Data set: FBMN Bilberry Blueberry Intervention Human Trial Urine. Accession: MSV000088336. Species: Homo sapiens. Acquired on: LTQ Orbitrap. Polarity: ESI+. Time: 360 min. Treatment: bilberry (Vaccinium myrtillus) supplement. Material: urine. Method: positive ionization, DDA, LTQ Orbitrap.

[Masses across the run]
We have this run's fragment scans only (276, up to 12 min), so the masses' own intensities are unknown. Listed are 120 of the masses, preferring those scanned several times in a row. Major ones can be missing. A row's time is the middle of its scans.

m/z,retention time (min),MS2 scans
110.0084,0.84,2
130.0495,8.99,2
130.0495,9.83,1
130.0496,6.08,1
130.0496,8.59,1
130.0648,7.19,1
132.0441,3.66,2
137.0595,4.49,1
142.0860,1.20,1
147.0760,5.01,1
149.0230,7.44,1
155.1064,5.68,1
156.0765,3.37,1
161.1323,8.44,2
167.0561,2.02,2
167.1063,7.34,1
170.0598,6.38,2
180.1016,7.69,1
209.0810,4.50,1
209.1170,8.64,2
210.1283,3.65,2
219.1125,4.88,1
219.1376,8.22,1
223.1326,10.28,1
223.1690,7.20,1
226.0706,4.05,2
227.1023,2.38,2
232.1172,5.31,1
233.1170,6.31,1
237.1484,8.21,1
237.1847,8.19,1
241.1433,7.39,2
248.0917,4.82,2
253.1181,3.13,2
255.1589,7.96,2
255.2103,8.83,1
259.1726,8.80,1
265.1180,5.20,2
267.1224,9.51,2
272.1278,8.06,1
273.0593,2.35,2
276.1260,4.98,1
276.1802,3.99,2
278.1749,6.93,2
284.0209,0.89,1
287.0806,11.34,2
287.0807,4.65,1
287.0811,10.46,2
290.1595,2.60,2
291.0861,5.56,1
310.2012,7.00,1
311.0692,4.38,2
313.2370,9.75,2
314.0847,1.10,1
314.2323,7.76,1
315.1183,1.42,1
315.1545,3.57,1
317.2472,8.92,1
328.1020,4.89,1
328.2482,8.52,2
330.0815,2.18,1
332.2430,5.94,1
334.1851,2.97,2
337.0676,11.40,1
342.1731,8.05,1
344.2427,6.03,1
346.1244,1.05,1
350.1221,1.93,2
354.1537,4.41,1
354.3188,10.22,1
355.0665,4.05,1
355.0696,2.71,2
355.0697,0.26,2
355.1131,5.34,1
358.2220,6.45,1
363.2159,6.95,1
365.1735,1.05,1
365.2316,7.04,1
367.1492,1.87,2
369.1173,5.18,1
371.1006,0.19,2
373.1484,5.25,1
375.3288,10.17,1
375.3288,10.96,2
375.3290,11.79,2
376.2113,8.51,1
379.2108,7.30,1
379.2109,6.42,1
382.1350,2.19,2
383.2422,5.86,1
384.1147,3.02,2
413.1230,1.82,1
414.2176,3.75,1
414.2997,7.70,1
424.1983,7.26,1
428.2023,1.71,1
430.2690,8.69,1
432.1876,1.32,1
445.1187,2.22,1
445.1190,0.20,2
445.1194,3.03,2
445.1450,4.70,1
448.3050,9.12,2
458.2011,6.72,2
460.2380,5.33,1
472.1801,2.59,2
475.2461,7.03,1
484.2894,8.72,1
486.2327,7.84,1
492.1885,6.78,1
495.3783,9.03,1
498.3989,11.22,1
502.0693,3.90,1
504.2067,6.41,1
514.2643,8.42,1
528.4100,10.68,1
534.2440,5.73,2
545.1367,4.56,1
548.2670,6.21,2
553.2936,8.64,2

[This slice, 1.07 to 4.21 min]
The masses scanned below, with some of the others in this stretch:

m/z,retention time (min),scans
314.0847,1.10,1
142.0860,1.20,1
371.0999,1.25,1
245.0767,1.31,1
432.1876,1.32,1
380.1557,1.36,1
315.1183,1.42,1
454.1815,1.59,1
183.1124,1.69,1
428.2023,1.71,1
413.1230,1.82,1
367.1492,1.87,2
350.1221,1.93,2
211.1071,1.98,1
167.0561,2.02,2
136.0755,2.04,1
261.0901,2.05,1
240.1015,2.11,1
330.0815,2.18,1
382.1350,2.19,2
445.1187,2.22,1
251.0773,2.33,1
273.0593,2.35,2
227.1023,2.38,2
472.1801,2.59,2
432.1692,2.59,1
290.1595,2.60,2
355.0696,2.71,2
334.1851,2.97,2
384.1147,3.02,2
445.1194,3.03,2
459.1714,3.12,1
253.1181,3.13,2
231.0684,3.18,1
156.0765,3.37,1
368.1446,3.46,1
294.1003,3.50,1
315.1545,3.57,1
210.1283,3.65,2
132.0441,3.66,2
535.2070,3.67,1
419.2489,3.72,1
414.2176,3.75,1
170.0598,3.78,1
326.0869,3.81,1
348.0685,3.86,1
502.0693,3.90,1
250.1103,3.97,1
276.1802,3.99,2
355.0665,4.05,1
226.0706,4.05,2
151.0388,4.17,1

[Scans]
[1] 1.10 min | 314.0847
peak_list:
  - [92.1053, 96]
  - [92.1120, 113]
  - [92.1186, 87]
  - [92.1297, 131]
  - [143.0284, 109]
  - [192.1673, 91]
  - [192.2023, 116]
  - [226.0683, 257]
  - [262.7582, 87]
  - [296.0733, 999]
C11H17NNaO8+; most likely C11H17NO8 as [M+Na]+. No structure assigned.
Peak assignments:
226.0683 C8H13NNaO5+ (loss of C3H4O3)
296.0733 C11H15NNaO7+ (loss of H2O)

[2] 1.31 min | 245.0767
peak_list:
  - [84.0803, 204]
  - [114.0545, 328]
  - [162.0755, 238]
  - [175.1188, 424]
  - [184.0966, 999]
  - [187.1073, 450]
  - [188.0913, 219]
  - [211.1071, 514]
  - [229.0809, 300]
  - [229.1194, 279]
Ion formula C9H13N2O6+; adduct and structure open. A better scan would help confirm this. Some main peaks are unassigned, so the spectrum may be mixed.

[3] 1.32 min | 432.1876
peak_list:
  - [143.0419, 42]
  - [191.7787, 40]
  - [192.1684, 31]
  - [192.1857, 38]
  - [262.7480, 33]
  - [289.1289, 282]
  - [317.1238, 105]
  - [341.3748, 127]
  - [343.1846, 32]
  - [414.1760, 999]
Tentative composition C20H26N5O6+.
Peak assignments:
289.1289 C14H17N4O3+
317.1238 C15H17N4O4+
414.1760 C20H24N5O5+ (loss of H2O)

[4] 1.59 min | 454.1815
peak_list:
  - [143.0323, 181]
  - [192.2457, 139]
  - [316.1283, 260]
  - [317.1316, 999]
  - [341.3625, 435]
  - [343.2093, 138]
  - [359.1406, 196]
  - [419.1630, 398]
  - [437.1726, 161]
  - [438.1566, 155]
Tentative composition C20H28N3O9+. A better scan would help confirm this. Some main peaks are unassigned, so the spectrum may be mixed.

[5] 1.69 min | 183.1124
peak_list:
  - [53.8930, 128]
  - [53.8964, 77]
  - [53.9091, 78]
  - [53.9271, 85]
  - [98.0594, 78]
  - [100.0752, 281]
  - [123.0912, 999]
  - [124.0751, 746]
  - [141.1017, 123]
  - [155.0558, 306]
C9H15N2O2+; most likely C9H14N2O2 as [M+H]+. No structure assigned. A better scan would help confirm this.
Peak assignments:
98.0594 C5H8NO+ (loss of C4H7NO)
100.0752 C5H10NO+ (loss of C4H5NO)
123.0912 C7H11N2+ (loss of C2H4O2)
124.0751 C7H10NO+ (loss of C2H5NO)
141.1017 C7H13N2O+ (loss of C2H2O)

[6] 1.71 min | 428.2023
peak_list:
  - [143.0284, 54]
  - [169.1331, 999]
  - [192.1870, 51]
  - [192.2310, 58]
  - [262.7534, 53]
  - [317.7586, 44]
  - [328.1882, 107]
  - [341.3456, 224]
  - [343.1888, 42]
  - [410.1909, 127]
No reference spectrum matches. Tentative formulas, best first: C19H30N3O8+, score 0.23. Losses from the precursor: H2O to 410.1909.

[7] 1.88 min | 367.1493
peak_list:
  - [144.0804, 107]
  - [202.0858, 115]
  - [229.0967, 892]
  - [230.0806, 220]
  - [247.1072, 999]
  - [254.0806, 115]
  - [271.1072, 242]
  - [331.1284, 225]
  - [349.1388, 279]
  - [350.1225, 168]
C17H22N2O7, [M+H]+: Tryptophan 2-C-mannoside or an isomer (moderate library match). NC(Cc1c(C2OC(CO)C(O)C(O)C2O)[nH]c2ccccc12)C(=O)O. Compound class: Organoheterocyclic compounds / Indoles and derivatives.
Peak assignments:
144.0804 C10H10N+
229.0967 C13H13N2O2+
230.0806 C13H12NO3+
247.1072 C13H15N2O3+
331.1284 C17H19N2O5+ (loss of 2 H2O)
349.1388 C17H21N2O6+ (loss of H2O)
350.1225 C17H20NO7+ (loss of NH3)

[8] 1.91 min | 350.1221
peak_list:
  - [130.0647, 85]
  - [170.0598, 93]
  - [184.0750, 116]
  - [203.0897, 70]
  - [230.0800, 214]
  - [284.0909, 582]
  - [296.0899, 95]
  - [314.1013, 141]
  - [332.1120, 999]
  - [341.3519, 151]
Elutes with scan 7, and the two masses fit one molecule, C17H22N2O7, as [M+H]+ there and [M+H-NH3]+ here. That would make the ion C17H20NO7+.
Peak assignments:
130.0647 C9H8N+
170.0598 C11H8NO+
184.0750 C12H10NO+
230.0800 C13H12NO3+
284.0909 C16H14NO4+
314.1013 C17H16NO5+ (loss of 2 H2O)
332.1120 C17H18NO6+ (loss of H2O)

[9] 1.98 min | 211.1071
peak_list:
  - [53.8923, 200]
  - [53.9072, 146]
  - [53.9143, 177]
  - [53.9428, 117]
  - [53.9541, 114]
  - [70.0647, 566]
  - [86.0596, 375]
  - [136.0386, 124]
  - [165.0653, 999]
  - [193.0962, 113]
C10H15N2O3+; most likely C10H14N2O3 as [M+H]+. No structure assigned. A better scan would help confirm this.
Peak assignments:
70.0647 C4H8N+
86.0596 C4H8NO+
136.0386 C7H6NO2+ (loss of C3H9NO)
165.0653 C8H9N2O2+ (loss of C2H6O)
193.0962 C10H13N2O2+ (loss of H2O)

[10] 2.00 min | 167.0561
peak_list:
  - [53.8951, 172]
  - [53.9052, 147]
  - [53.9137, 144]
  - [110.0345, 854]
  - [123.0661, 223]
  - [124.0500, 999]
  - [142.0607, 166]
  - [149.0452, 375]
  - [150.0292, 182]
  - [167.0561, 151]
C6H7N4O2+; most likely C6H6N4O2 as [M+H]+. No structure assigned.
Ranked candidates for C6H6N4O2 [M+H]+:
3-Methylxanthine, Cn1c(=O)[nH]c(=O)c2[nH]cnc21: 0.25
1-Methylxanthine, Cn1c(=O)[nH]c2nc[nH]c2c1=O: 0.13
2-methoxy-1,7-dihydropurin-6-one, COc1nc2nc[nH]c2c(=O)[nH]1: 0.06
none of these: 0.56
Peak assignments:
110.0345 C4H4N3O+ (loss of C2H3NO)
123.0661 C5H7N4+ (loss of CO2)
124.0500 C5H6N3O+ (loss of HNCO)
149.0452 C6H5N4O+ (loss of H2O)
150.0292 C6H4N3O2+ (loss of NH3)
167.0561 precursor

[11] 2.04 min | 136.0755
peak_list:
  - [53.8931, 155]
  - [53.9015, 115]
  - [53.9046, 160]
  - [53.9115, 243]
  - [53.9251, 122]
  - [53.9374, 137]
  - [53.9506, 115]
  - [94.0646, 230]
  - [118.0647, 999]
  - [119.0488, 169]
Ion formula C8H10NO+; adduct and structure open.
Peak assignments:
94.0646 C6H8N+ (loss of C2H2O)
118.0647 C8H8N+ (loss of H2O)
119.0488 C8H7O+ (loss of NH3)

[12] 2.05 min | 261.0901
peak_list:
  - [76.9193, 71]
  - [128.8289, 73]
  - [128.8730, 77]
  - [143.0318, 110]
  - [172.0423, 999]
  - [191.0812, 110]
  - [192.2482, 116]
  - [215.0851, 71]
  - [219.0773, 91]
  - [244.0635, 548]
C10H17N2O4S+; most likely C10H16N2O4S as [M+H]+. No structure assigned.
Peak assignments:
172.0423 C7H10NO2S+ (loss of C3H7NO2)
191.0812 C10H11N2O2+
215.0851 C9H15N2O2S+ (loss of CH2O2)
244.0635 C10H14NO4S+ (loss of NH3)

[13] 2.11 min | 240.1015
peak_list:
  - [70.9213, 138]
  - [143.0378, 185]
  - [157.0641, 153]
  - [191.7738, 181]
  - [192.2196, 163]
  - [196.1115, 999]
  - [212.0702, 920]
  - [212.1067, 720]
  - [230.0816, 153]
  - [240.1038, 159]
Tentative composition C15H14NO2+.
Peak assignments:
157.0641 C11H9O+ (loss of C4H5NO)
196.1115 C14H14N+ (loss of CO2)
212.0702 C13H10NO2+ (loss of C2H4)
212.1067 C14H14NO+ (loss of CO)
240.1038 precursor

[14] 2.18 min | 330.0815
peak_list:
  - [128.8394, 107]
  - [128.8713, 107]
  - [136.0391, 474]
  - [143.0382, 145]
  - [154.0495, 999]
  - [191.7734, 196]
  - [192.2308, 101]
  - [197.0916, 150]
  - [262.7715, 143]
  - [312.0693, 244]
Ion formula C13H16NO9+; adduct and structure open. A better scan would help confirm this.
Peak assignments:
136.0391 C7H6NO2+
154.0495 C7H8NO3+

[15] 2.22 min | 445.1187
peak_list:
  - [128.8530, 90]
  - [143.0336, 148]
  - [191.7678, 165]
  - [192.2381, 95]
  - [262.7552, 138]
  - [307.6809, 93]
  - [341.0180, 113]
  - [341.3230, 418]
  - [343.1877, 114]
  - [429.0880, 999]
Likely siloxane background ion. A better scan would help confirm this.

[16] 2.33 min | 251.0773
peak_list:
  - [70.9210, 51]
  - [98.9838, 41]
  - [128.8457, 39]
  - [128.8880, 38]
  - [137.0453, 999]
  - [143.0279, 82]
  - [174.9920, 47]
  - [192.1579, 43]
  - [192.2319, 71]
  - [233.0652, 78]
Ion formula C10H11N4O4+; adduct and structure open. A better scan would help confirm this.
Peak assignments:
137.0453 C5H5N4O+

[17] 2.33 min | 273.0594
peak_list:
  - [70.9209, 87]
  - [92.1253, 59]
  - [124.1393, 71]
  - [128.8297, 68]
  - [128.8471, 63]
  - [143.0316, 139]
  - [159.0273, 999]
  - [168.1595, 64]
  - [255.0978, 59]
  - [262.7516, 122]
C10H10N4NaO4+; most likely C10H10N4O4 as [M+Na]+. No structure assigned. Another ion of the same compound would help confirm this.
Peak assignments:
159.0273 C5H4N4NaO+

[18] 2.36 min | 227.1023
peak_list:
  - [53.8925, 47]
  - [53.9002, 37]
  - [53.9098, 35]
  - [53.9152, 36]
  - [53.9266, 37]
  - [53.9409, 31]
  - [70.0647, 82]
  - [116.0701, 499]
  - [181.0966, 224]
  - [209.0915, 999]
C10H15N2O4+; most likely C10H14N2O4 as [M+H]+. No structure assigned. Class: Carboxylic acids and derivatives. A better scan would help confirm this.
Peak assignments:
70.0647 C4H8N+
116.0701 C5H10NO2+
181.0966 C9H13N2O2+ (loss of CH2O2)
209.0915 C10H13N2O3+ (loss of H2O)

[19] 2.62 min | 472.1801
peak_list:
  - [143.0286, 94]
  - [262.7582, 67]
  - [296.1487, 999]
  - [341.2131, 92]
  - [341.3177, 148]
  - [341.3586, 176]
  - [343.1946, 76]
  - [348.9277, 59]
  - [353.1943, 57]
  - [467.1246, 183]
Tentative composition C21H30NO11+. A better scan would help confirm this.
Peak assignments:
296.1487 C15H22NO5+
353.1943 C19H29O6+

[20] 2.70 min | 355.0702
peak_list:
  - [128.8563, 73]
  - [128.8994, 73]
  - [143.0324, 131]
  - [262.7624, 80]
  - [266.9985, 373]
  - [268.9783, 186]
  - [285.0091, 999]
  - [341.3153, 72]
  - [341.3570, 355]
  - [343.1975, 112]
Likely siloxane background ion. A better scan would help confirm this.

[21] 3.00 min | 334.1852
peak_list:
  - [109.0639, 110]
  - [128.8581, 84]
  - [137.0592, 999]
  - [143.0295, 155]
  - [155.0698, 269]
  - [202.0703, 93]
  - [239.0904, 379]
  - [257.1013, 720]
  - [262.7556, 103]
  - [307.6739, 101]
Tentative composition C15H28NO7+.
Peak assignments:
109.0639 C7H9O+
137.0592 C8H9O2+
155.0698 C8H11O3+
202.0703 C8H12NO5+
239.0904 C12H15O5+
257.1013 C12H17O6+

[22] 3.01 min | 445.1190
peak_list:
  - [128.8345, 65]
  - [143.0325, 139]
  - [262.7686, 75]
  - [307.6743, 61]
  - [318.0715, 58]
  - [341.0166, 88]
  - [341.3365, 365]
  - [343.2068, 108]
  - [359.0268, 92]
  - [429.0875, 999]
Likely siloxane background ion. A better scan would help confirm this.

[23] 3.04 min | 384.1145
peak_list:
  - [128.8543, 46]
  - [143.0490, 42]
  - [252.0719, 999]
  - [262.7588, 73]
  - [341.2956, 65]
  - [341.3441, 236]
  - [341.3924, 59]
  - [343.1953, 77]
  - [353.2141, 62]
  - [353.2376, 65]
[M+H]+ of C14H17N5O8, probably S-N6-succinyladenosine, O=C(O)CC(Nc1ncnc2c1ncn2C1OC(CO)C(O)C1O)C(=O)O.
Ranked candidates for C14H17N5O8 [M+H]+:
S-N6-succinyladenosine, O=C(O)CC(Nc1ncnc2c1ncn2C1OC(CO)C(O)C1O)C(=O)O: 0.81
none of these: 0.19
Peak assignments:
143.0490 C10H7O+
252.0719 C9H10N5O4+ (piece *n1cnc2c(NC(CC(=O)O)C(=O)O)ncnc21)

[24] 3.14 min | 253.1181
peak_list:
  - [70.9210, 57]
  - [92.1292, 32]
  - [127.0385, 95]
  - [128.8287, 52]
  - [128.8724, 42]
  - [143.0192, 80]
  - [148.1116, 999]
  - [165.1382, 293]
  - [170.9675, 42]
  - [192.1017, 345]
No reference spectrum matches. Tentative formulas, best first: C12H17N2O4+, score 0.53. Top candidate: [M+H]+ of C12H16N2O4. Under C12H17N2O4+: assigned product ions: 192.1017 C11H14NO2+, 165.1382 C10H17N2+, 148.1116 C10H14N+, 127.0385 C6H7O3+.

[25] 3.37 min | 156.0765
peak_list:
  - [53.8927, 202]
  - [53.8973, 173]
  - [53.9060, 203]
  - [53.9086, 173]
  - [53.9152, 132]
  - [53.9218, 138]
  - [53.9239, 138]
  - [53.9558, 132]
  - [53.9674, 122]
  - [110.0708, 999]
C6H10N3O2+; most likely C6H9N3O2 as [M+H]+. No structure assigned. Some main peaks are unassigned, so the spectrum may be mixed.

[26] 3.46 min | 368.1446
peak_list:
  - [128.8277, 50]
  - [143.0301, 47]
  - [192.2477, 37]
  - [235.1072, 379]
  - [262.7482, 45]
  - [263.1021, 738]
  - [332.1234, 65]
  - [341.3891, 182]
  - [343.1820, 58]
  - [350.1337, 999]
C16H22N3O7+; most likely C16H21N3O7 as [M+H]+. No structure assigned.
Peak assignments:
235.1072 C12H15N2O3+
263.1021 C13H15N2O4+
332.1234 C16H18N3O5+ (loss of 2 H2O)
350.1337 C16H20N3O6+ (loss of H2O)

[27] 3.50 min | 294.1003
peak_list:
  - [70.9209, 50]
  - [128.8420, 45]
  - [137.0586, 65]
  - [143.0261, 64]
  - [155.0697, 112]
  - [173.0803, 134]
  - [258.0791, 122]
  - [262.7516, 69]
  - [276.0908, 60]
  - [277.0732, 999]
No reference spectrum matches. Tentative formulas, best first: C11H20NO6S+, score 0.50; C14H17ClN3O2+, score 0.49. Top candidate: [M+H]+ of C11H19NO6S. Under C11H20NO6S+: fragment formulas: 277.0732 C11H17O6S+, 258.0791 C11H16NO4S+, 173.0803 C8H13O4+, 155.0697 C8H11O3+, 137.0586 C8H9O2+. Losses from the precursor: NH3 to 277.0732, 2 H2O to 258.0791.

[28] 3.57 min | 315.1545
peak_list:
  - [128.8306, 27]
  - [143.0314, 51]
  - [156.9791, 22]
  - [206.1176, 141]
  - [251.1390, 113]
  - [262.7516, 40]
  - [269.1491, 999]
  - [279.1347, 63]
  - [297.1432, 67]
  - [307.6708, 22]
Ion formula C14H23N2O6+; adduct and structure open. A better scan would help confirm this.
Peak assignments:
206.1176 C12H16NO2+
251.1390 C13H19N2O3+ (loss of CH2O2 + H2O)
269.1491 C13H21N2O4+ (loss of CH2O2)
297.1432 C14H21N2O5+ (loss of H2O)

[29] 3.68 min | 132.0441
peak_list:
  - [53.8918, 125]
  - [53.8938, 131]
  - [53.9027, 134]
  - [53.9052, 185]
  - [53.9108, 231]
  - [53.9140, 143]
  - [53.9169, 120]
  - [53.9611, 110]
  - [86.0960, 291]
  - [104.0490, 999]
C8H6NO+; most likely C8H5NO as [M+H]+. No structure assigned. Some main peaks are unassigned, so the spectrum may be mixed.

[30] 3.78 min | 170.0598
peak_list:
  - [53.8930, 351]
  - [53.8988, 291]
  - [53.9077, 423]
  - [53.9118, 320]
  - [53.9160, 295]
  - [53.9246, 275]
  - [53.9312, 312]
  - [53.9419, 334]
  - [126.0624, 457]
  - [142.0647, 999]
Tentative composition C11H8NO+. Some main peaks are unassigned, so the spectrum may be mixed.

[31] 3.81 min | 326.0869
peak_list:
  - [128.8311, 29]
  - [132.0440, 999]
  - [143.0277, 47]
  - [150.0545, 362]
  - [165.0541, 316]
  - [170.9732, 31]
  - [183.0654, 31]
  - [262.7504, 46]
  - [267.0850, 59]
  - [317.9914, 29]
C14H16NO8+; most likely C14H15NO8 as [M+H]+. No structure assigned.
Ranked candidates for C14H15NO8 [M+H]+:
Dihyroxy-1H-indole glucuronide I, O=C(O)C1OC(Oc2cc3[nH]ccc3cc2O)C(O)C(O)C1O: 0.07
O=C1Nc2ccccc2C1OC1OC(C(=O)O)C(O)C(O)C1O (in silico): 0.03
none of these: 0.90
Peak assignments:
132.0440 C8H6NO+
150.0545 C8H8NO2+
165.0541 C9H9O3+
267.0850 C13H15O6+ (loss of CHNO2)

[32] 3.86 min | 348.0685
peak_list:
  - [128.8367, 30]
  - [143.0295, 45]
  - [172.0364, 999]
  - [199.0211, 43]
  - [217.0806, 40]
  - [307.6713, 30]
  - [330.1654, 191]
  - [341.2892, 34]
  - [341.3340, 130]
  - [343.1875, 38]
Elutes with scan 31, and the two masses fit one molecule, C14H15NO8, as [M+H]+ there and [M+Na]+ here. So this ion is probably C14H15NNaO8+.
Peak assignments:
172.0364 C8H7NNaO2+
199.0211 C6H8NaO6+

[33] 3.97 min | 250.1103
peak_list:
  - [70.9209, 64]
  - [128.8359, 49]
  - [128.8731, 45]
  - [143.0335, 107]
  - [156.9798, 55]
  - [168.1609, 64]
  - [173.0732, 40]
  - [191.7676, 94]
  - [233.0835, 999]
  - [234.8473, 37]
Tentative composition C10H20NO4S+.
Peak assignments:
233.0835 C10H17O4S+ (loss of NH3)

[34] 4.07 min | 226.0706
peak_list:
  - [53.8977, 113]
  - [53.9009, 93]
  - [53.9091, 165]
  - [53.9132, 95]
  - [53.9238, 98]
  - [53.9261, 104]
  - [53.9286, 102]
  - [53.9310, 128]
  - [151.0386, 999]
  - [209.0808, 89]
Ion formula C10H12NO5+; adduct and structure open. Class: Carboxylic acids and derivatives.
Peak assignments:
151.0386 C8H7O3+ (loss of C2H5NO2)

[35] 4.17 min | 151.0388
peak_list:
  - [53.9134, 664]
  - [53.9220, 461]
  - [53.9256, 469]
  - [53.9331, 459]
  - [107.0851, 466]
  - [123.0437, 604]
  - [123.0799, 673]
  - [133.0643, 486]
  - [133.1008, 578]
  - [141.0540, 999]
Tentative composition C8H7O3+. Some main peaks are unassigned, so the spectrum may be mixed.

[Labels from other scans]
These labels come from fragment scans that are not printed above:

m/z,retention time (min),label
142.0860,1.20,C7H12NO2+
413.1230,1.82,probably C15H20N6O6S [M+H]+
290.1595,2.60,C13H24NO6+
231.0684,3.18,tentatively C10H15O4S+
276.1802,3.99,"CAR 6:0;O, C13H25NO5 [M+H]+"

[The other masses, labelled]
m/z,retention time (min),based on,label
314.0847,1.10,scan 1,probably C11H17NO8 [M+Na]+
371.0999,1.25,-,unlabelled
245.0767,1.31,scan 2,probably C9H13N2O6+ (the spectrum may be mixed)
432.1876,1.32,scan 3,tentatively C20H26N5O6+
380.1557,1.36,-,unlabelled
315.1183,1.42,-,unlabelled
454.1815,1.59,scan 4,tentatively C20H28N3O9+ (the spectrum may be mixed)
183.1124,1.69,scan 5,probably C9H14N2O2 [M+H]+
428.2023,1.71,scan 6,unlabelled
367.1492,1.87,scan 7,"tentatively Tryptophan 2-C-mannoside or an isomer, C17H22N2O7 [M+H]+"
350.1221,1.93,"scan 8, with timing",probably [M+H-NH3]+ of the molecule that gives 367.1492 (tentatively Tryptophan 2-C-mannoside or an isomer)
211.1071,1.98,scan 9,probably C10H14N2O3 [M+H]+
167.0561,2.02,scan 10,probably C6H6N4O2 [M+H]+
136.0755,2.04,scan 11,C8H10NO+
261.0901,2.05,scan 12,probably C10H16N2O4S [M+H]+
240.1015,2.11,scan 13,tentatively C15H14NO2+
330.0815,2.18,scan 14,probably C13H16NO9+
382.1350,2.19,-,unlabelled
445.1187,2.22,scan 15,probably a siloxane background ion
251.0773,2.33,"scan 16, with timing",probably [M+H]+ of the molecule that gives 273.0593 (C10H10N4O4)
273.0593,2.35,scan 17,probably C10H10N4O4 [M+Na]+
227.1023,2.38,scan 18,probably C10H14N2O4 [M+H]+
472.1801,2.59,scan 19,tentatively C21H30NO11+
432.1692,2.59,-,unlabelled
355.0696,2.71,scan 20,probably a siloxane background ion
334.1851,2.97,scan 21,tentatively C15H28NO7+
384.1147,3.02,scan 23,"likely S-N6-succinyladenosine, C14H17N5O8 [M+H]+"
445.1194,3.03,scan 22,probably a siloxane background ion
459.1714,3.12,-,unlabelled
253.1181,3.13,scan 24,unlabelled
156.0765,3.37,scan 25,probably C6H9N3O2 [M+H]+ (the spectrum may be mixed)
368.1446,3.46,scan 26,probably C16H21N3O7 [M+H]+
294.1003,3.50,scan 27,unlabelled
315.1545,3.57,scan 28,probably C14H23N2O6+
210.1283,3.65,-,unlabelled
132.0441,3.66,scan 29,probably C8H5NO [M+H]+ (the spectrum may be mixed)
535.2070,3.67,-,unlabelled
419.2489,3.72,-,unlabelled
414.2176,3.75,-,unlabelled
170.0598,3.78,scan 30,tentatively C11H8NO+ (the spectrum may be mixed)
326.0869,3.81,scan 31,probably C14H15NO8 [M+H]+
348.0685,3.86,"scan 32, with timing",probably [M+Na]+ of the molecule that gives 326.0869 (C14H15NO8)
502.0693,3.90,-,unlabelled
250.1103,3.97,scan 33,tentatively C10H20NO4S+
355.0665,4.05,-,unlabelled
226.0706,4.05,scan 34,C10H12NO5+
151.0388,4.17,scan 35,tentatively C8H7O3+ (the spectrum may be mixed)

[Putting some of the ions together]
- At 1.87 min, 2 masses probably come from one molecule, tentatively Tryptophan 2-C-mannoside or an isomer (C17H22N2O7): 367.1492 [M+H]+ and 350.1221 [M+H-NH3]+.
- At 2.35 min, 2 masses probably come from one molecule, C10H10N4O4: 273.0593 [M+Na]+ and 251.0773 [M+H]+.
- At 3.81 min, 2 masses probably come from one molecule, C14H15NO8: 326.0869 [M+H]+ and 348.0685 [M+Na]+.